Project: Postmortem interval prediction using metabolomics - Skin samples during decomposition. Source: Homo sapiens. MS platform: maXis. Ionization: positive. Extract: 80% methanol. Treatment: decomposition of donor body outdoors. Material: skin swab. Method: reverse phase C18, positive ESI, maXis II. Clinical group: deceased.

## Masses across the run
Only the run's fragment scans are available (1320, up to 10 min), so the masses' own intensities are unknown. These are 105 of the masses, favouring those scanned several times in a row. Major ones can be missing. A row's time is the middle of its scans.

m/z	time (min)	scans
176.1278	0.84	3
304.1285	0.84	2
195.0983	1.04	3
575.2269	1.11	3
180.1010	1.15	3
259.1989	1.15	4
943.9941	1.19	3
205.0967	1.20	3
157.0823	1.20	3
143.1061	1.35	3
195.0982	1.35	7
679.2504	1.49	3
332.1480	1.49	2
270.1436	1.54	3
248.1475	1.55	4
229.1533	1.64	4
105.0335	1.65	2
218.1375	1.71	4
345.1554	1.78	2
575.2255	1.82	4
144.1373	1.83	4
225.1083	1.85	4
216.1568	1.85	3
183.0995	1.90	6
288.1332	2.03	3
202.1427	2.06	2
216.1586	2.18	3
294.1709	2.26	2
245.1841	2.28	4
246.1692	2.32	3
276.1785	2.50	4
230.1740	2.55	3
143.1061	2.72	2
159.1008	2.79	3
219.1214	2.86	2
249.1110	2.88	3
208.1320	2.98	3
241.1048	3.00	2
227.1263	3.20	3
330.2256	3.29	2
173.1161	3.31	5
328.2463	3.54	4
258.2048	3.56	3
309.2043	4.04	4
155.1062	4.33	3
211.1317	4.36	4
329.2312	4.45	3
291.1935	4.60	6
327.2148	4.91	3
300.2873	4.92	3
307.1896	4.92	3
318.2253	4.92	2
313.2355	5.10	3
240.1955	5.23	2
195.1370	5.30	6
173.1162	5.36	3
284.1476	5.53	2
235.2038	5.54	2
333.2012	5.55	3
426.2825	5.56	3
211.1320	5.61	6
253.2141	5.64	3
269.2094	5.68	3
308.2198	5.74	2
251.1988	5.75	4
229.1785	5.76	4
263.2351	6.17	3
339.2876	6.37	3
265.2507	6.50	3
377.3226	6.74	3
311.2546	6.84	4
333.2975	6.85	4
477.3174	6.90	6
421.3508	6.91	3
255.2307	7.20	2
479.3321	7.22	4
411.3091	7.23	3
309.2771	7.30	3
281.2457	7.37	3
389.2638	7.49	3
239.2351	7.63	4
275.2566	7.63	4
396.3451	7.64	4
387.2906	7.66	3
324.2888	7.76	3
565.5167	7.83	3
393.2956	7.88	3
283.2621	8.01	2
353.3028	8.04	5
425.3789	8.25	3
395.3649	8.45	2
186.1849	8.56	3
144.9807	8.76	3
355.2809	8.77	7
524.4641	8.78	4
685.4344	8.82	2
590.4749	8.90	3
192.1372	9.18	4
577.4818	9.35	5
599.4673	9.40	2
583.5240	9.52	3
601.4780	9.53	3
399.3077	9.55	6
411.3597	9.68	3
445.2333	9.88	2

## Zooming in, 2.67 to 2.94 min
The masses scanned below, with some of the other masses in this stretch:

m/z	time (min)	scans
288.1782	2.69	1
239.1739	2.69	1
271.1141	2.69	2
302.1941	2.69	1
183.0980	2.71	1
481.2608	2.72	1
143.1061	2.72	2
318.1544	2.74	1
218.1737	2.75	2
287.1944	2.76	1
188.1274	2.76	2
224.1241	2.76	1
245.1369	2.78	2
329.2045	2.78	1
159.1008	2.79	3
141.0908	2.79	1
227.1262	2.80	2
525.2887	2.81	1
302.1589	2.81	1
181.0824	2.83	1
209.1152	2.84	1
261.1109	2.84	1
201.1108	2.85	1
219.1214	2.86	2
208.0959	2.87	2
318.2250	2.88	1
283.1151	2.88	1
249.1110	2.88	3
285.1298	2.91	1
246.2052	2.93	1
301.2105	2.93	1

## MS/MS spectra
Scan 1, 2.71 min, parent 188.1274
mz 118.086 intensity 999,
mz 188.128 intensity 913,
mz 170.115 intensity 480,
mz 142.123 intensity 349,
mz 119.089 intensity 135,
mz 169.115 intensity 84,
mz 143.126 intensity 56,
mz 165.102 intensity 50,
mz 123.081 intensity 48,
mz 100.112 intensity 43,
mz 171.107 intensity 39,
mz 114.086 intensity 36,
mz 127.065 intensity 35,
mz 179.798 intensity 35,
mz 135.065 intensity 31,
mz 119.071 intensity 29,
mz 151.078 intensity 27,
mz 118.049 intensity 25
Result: C9H18NO3+; most likely C9H17NO3 as [M+H]+. No structure assigned. (p = 0.79). Class: Carboxylic acids and derivatives. A better scan would help confirm this.
Fragment ions:
100.112 C6H14N+ (loss of C3H4O3)
118.086 C5H12NO2+ (loss of C4H6O)
123.081 C8H11O+
142.123 C8H16NO+ (loss of CH2O2)
188.128 C9H18NO3+ (precursor)

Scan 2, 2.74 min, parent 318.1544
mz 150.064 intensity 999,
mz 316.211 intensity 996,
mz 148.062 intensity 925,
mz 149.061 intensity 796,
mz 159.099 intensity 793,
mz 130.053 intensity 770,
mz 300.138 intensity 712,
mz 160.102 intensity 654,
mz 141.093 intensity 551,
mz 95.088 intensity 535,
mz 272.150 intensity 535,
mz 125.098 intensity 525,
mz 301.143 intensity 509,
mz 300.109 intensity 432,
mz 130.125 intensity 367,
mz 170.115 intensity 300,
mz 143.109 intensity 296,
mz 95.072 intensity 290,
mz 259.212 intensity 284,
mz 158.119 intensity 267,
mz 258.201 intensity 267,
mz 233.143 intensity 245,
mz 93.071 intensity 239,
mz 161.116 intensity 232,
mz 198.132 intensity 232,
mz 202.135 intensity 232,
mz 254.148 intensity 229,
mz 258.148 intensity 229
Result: Neutral losses: CH2O2 to 272.150. Fragments with one fitting formula: 125.098 C8H13O+, 93.071 C7H9+.

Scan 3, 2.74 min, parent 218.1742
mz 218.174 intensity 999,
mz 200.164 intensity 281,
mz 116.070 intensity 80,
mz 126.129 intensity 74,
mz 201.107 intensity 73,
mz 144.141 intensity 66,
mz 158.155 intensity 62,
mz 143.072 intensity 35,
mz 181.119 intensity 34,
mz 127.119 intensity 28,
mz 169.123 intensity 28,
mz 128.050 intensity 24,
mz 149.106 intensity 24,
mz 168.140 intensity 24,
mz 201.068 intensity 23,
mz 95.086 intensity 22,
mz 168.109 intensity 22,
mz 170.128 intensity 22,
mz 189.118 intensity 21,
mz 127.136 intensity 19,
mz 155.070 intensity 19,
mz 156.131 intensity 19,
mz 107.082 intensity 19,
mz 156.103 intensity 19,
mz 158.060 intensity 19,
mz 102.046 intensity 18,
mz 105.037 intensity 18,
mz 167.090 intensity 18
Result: Tentative composition C11H24NO3+. (p = 0.78).
Fragment ions:
95.086 C7H11+
116.070 C5H10NO2+ (loss of C6H14O)
126.129 C8H16N+ (loss of C3H8O3)
156.103 C8H14NO2+
158.155 C9H20NO+ (loss of C2H4O2)
168.140 C10H18NO+
169.123 C10H17O2+
200.164 C11H22NO2+ (loss of H2O)
218.174 C11H24NO3+ (precursor)

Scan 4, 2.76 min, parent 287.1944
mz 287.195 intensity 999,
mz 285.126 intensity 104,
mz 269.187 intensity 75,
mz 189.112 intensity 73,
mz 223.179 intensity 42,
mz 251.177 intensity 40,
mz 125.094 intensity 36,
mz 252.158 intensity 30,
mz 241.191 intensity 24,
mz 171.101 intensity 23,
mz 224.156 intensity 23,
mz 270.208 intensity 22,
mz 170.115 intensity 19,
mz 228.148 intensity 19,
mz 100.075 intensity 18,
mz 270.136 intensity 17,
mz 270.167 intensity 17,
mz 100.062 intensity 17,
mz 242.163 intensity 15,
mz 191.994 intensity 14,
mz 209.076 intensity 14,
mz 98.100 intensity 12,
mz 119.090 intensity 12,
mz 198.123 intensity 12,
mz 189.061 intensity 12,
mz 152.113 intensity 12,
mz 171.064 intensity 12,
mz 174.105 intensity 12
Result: Neutral losses: H2O to 269.187, H2O + NH3 to 252.158, CH2O2 to 241.191, CH2O2 + H2O to 223.179.

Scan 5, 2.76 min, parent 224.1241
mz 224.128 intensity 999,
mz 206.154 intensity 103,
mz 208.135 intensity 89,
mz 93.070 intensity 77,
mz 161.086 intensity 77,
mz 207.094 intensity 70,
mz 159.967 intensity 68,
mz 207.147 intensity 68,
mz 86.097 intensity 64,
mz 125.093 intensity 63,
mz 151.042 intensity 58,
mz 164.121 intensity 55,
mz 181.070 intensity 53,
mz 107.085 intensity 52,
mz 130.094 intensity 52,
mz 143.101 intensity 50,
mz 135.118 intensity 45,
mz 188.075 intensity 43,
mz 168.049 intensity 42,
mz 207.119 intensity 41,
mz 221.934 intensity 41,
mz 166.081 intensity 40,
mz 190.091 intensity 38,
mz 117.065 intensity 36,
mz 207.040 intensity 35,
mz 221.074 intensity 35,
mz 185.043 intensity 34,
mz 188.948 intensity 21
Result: Ion formula C10H19NNaO3+; adduct and structure open. This ion alone may not settle the call.

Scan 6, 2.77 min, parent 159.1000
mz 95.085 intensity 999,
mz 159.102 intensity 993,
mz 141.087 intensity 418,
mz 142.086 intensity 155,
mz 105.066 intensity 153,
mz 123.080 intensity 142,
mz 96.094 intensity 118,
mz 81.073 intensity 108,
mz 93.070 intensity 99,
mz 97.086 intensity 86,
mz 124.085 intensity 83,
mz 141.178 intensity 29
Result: Tentative composition C8H15O3+. (p = 0.65).
Fragment ions:
93.070 C7H9+
95.085 C7H11+ (loss of CH2O2 + H2O)
123.080 C8H11O+ (loss of 2 H2O)
159.102 C8H15O3+ (precursor)

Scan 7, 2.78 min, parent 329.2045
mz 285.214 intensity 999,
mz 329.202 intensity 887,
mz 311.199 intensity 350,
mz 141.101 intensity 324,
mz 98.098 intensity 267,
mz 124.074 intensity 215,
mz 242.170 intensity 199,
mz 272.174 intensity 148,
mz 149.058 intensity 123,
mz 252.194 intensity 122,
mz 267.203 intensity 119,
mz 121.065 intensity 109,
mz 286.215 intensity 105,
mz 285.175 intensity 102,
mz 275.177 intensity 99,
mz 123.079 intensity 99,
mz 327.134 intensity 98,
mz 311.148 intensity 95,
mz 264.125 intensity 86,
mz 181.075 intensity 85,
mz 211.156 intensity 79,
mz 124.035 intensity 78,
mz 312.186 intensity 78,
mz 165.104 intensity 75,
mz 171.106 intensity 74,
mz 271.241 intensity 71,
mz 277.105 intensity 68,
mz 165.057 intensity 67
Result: Neutral losses: CO2 to 285.214. Fragments with one fitting formula: 98.098 C6H12N+.

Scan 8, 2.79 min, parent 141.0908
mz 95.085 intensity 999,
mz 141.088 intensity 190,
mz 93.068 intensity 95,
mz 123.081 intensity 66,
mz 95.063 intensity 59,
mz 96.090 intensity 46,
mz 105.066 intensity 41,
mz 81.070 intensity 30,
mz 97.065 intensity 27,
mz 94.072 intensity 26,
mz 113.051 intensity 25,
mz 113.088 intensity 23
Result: C8H13O2+; most likely C8H12O2 as [M+H]+. No structure assigned. (p = 0.95).
Fragment ions:
93.068 C7H9+ (loss of CH4O2)
95.085 C7H11+ (loss of CH2O2)
123.081 C8H11O+ (loss of H2O)

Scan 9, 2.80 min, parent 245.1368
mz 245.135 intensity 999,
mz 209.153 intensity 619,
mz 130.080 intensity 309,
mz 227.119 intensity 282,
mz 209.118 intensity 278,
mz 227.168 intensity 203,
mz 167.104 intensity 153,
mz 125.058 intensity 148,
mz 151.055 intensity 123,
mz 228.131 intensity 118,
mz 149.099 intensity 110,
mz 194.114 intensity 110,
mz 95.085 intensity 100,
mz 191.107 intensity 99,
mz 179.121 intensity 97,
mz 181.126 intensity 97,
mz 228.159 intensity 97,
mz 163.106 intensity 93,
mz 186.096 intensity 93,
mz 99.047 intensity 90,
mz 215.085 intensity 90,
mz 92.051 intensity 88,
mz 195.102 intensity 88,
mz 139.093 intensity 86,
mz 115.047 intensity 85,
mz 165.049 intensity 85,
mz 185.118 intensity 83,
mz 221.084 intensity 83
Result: Neutral losses: 2 H2O to 209.118, 3 H2O to 191.107, C2H4O2 to 185.118.

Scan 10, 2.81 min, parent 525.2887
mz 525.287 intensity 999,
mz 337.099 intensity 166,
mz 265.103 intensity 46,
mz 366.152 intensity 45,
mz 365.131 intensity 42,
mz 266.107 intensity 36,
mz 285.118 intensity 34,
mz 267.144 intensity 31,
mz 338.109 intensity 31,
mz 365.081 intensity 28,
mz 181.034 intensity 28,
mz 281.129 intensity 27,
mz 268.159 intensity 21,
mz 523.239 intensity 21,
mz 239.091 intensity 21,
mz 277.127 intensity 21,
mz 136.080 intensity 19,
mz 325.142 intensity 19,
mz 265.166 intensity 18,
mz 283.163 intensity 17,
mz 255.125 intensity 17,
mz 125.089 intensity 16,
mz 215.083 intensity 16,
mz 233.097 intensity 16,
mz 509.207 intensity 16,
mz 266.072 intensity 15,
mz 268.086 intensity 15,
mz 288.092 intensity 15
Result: Tentative composition C22H46NaO12+. This ion alone may not settle the call.

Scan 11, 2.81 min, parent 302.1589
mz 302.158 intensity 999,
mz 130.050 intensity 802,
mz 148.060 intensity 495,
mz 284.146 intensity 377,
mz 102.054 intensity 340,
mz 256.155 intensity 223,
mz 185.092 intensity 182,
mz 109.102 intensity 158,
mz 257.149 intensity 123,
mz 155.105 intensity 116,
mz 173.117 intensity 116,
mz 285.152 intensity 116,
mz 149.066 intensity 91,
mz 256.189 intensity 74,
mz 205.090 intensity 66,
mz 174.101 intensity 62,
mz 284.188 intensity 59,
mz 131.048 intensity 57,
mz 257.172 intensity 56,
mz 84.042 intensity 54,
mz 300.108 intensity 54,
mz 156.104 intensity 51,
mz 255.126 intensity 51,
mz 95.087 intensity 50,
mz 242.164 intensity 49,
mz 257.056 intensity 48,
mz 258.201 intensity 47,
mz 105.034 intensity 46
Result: C14H24NO6+; most likely C14H23NO6 as [M+H]+. No structure assigned. (p = 0.88). Class: Carboxylic acids and derivatives.
Fragment ions:
95.087 C7H11+
102.054 C4H8NO2+
105.034 C7H5O+
109.102 C8H13+ (loss of C6H11NO6)
130.050 C5H8NO3+ (loss of C9H16O3)
131.048 C9H7O+
148.060 C5H10NO4+ (loss of C9H14O2)
155.105 C9H15O2+ (loss of C5H9NO4)
173.117 C9H17O3+ (loss of C5H7NO3)
256.155 C13H22NO4+ (loss of CH2O2)
302.158 C14H24NO6+ (precursor)
Candidates for C14H23NO6 [M+H]+, with the chance of each:
CC(=O)CCCCCCC(=O)NC(CCC(=O)O)C(=O)O (in silico): 0.11
other: 0.89

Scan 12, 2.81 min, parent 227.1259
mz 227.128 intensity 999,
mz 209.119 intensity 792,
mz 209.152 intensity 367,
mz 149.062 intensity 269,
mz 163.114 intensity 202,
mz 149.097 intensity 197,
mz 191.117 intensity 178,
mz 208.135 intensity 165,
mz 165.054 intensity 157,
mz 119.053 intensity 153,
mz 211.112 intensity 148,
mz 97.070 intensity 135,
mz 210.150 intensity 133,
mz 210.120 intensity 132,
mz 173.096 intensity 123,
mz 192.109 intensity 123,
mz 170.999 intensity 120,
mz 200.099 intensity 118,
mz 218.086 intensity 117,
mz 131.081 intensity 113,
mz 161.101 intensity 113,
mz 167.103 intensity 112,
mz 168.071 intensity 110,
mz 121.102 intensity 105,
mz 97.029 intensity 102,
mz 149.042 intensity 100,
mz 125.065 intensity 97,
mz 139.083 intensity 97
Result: Tentative composition C12H19O4+.

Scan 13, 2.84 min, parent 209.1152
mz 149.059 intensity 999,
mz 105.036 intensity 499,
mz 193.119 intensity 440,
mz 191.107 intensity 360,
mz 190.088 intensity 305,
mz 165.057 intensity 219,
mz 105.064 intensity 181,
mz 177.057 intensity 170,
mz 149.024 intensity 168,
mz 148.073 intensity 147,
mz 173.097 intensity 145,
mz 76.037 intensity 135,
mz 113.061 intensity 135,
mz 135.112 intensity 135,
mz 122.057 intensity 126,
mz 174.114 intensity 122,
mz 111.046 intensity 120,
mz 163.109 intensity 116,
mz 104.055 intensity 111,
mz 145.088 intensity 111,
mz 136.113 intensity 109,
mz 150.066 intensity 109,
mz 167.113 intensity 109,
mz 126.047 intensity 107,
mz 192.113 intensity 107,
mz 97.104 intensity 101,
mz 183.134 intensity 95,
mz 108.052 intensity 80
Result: Fragments with one fitting formula: 136.113 C9H14N+, 113.061 C6H9O2+.

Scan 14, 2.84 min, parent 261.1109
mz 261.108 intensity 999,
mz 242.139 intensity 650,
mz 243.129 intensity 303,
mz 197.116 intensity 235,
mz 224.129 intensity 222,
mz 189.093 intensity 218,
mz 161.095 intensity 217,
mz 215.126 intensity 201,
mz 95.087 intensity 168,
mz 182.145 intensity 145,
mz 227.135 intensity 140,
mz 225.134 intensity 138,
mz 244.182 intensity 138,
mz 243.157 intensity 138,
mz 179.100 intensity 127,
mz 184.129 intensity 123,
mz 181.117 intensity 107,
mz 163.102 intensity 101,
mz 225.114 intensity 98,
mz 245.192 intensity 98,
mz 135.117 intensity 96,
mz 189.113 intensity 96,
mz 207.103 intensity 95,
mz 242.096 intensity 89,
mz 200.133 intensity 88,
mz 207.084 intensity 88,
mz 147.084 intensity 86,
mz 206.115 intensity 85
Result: Tentative composition C13H18NaO4+. This ion alone may not settle the call.

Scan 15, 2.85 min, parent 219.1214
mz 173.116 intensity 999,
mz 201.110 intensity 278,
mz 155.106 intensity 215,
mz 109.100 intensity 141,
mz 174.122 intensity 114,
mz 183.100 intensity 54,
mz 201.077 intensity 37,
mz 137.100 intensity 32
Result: C10H19O5+; most likely C10H18O5 as [M+H]+. No structure assigned. (p = 0.99).
Fragment ions:
109.100 C8H13+ (loss of C2H6O5)
155.106 C9H15O2+ (loss of CH2O2 + H2O)
173.116 C9H17O3+ (loss of CH2O2)
183.100 C10H15O3+ (loss of 2 H2O)
201.110 C10H17O4+ (loss of H2O)
Candidates for C10H18O5 [M+H]+, with the chance of each:
2-Hydroxydecanedioic acid, O=C(O)CCCCCCCC(O)C(=O)O: 0.29
other: 0.71

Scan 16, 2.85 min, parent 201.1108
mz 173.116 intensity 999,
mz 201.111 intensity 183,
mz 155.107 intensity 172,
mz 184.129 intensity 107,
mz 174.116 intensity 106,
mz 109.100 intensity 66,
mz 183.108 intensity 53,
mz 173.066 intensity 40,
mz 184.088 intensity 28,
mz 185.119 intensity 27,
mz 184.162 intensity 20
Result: Appears at about the same time as scan 15, and together they fit one molecule, C10H18O5, as [M+H]+ there and [M+H-H2O]+ here. The ion is then C10H17O4+.
Fragment ions:
109.100 C8H13+ (loss of C2H4O4)
155.107 C9H15O2+ (loss of CH2O2)
173.116 C9H17O3+ (loss of CO)
201.111 C10H17O4+ (precursor)
Candidates for C10H16O4 [M+H]+, with the chance of each:
Camphoric acid, CC1(C(=O)O)CCC(C(=O)O)C1(C)C: 0.17
1,4-dimethylcyclohexane-1,2-dicarboxylic acid, CC1CCC(C)(C(=O)O)C(C(=O)O)C1: 0.06
1,3-dimethylcyclohexane-1,4-dicarboxylic acid, CC1CC(C)(C(=O)O)CCC1C(=O)O: 0.03
other: 0.74

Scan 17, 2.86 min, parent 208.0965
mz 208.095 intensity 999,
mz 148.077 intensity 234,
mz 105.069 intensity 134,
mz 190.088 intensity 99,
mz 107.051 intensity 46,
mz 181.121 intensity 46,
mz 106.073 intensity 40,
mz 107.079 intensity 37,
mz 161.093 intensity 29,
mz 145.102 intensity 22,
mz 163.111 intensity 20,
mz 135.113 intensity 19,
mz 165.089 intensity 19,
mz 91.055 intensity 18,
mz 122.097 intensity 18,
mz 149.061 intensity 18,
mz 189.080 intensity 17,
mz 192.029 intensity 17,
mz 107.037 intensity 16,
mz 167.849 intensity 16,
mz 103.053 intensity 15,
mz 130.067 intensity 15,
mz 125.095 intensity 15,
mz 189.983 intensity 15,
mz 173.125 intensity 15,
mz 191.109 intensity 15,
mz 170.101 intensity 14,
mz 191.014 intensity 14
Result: C11H14NO3+; most likely C11H13NO3 as [M+H]+. No structure assigned. (p = 0.83).
Fragment ions:
91.055 C7H7+ (loss of C4H7NO3)
103.053 C8H7+ (loss of C3H7NO3)
105.069 C8H9+ (loss of C3H5NO3)
107.051 C7H7O+ (loss of C4H7NO2)
122.097 C8H12N+ (loss of C3H2O3)
125.095 C8H13O+ (loss of C3HNO2)
130.067 C9H8N+ (loss of C2H6O3)
148.077 C9H10NO+ (loss of C2H4O2)
149.061 C9H9O2+ (loss of C2H5NO)
165.089 C10H13O2+ (loss of HNCO)
190.088 C11H12NO2+ (loss of H2O)
208.095 C11H14NO3+ (precursor)
Candidates for C11H13NO3 [M+H]+, with the chance of each:
3-oxo-3-(2-phenylethylamino)propanoic acid, O=C(O)CC(=O)NCCc1ccccc1 (in silico): 0.11
3-(2,4-dimethylanilino)-3-oxopropanoic acid, Cc1ccc(NC(=O)CC(=O)O)c(C)c1: 0.06
other: 0.83

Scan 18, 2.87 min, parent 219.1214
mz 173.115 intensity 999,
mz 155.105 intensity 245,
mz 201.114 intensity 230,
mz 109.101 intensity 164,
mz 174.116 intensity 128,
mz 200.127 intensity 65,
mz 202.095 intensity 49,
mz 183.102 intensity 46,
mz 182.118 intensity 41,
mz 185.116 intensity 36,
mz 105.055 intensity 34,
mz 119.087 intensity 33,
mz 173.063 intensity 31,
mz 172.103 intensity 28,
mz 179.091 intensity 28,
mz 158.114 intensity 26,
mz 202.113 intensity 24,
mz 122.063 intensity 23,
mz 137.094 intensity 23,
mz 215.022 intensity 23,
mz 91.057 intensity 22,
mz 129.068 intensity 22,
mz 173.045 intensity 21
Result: Ion formula C10H19O5+; adduct and structure open. A better scan would help confirm this.

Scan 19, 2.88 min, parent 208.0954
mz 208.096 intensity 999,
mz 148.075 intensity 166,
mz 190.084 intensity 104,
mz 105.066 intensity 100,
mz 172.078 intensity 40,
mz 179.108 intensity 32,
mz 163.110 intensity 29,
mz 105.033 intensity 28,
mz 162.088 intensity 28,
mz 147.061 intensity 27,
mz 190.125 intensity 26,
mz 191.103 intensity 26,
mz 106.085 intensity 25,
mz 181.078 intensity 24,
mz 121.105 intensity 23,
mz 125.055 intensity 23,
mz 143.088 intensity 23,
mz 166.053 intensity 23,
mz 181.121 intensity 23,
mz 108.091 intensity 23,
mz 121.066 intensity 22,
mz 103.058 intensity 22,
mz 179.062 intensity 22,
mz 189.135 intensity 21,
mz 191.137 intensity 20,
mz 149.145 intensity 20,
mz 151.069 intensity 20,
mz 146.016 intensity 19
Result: Tentative composition C11H14NO3+.

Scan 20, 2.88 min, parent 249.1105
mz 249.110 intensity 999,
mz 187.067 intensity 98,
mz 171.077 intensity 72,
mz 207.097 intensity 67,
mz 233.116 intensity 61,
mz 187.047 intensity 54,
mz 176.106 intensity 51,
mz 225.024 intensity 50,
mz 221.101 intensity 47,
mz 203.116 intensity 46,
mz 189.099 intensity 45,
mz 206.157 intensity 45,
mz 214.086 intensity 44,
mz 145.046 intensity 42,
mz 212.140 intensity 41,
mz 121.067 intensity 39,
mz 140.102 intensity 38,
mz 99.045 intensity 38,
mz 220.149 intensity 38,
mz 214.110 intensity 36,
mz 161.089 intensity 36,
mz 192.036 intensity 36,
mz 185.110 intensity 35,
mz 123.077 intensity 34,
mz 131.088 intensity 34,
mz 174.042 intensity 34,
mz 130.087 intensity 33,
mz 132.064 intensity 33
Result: Tentative composition C14H17O4+. A better scan would help confirm this.

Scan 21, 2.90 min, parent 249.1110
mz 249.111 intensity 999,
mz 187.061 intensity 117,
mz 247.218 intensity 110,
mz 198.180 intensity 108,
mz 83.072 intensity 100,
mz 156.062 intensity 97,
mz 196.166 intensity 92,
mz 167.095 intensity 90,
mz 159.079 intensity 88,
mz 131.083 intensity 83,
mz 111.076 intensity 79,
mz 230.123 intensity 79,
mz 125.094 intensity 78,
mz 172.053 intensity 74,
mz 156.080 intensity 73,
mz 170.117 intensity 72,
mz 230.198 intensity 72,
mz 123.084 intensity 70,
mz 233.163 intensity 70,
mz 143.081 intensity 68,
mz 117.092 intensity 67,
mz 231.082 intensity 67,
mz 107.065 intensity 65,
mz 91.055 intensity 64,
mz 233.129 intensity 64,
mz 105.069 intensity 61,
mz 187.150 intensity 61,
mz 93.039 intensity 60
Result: Tentative composition C14H17O4+. A better scan would help confirm this.

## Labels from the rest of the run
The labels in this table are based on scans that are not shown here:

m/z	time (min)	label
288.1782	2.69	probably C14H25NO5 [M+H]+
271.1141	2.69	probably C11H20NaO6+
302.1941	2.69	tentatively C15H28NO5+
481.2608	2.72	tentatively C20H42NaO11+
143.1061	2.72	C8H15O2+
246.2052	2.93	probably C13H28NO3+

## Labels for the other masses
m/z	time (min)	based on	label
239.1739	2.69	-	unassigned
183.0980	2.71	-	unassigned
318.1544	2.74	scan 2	unassigned
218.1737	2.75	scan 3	tentatively C11H24NO3+
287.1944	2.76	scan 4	unassigned
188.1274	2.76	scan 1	probably C9H17NO3 [M+H]+
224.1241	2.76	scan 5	probably C10H19NNaO3+
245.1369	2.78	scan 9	unassigned
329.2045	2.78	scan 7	unassigned
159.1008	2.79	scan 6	tentatively C8H15O3+
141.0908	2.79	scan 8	probably C8H12O2 [M+H]+
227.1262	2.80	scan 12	tentatively C12H19O4+
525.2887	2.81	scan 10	tentatively C22H46NaO12+
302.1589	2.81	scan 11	probably C14H23NO6 [M+H]+
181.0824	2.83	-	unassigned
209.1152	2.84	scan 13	unassigned
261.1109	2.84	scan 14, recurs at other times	tentatively C13H18NaO4+ (perhaps background, or a peak's tail)
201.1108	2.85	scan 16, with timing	probably [M+H-H2O]+ of the molecule that gives 219.1214 (C10H18O5)
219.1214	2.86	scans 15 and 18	probably C10H18O5 [M+H]+
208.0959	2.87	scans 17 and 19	probably C11H13NO3 [M+H]+
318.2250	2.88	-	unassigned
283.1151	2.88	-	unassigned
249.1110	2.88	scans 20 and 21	tentatively C14H17O4+
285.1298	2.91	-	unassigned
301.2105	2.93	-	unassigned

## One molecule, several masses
- At 2.86 min, 2 masses probably come from one molecule, C10H18O5: 219.1214 [M+H]+ and 201.1108 [M+H-H2O]+.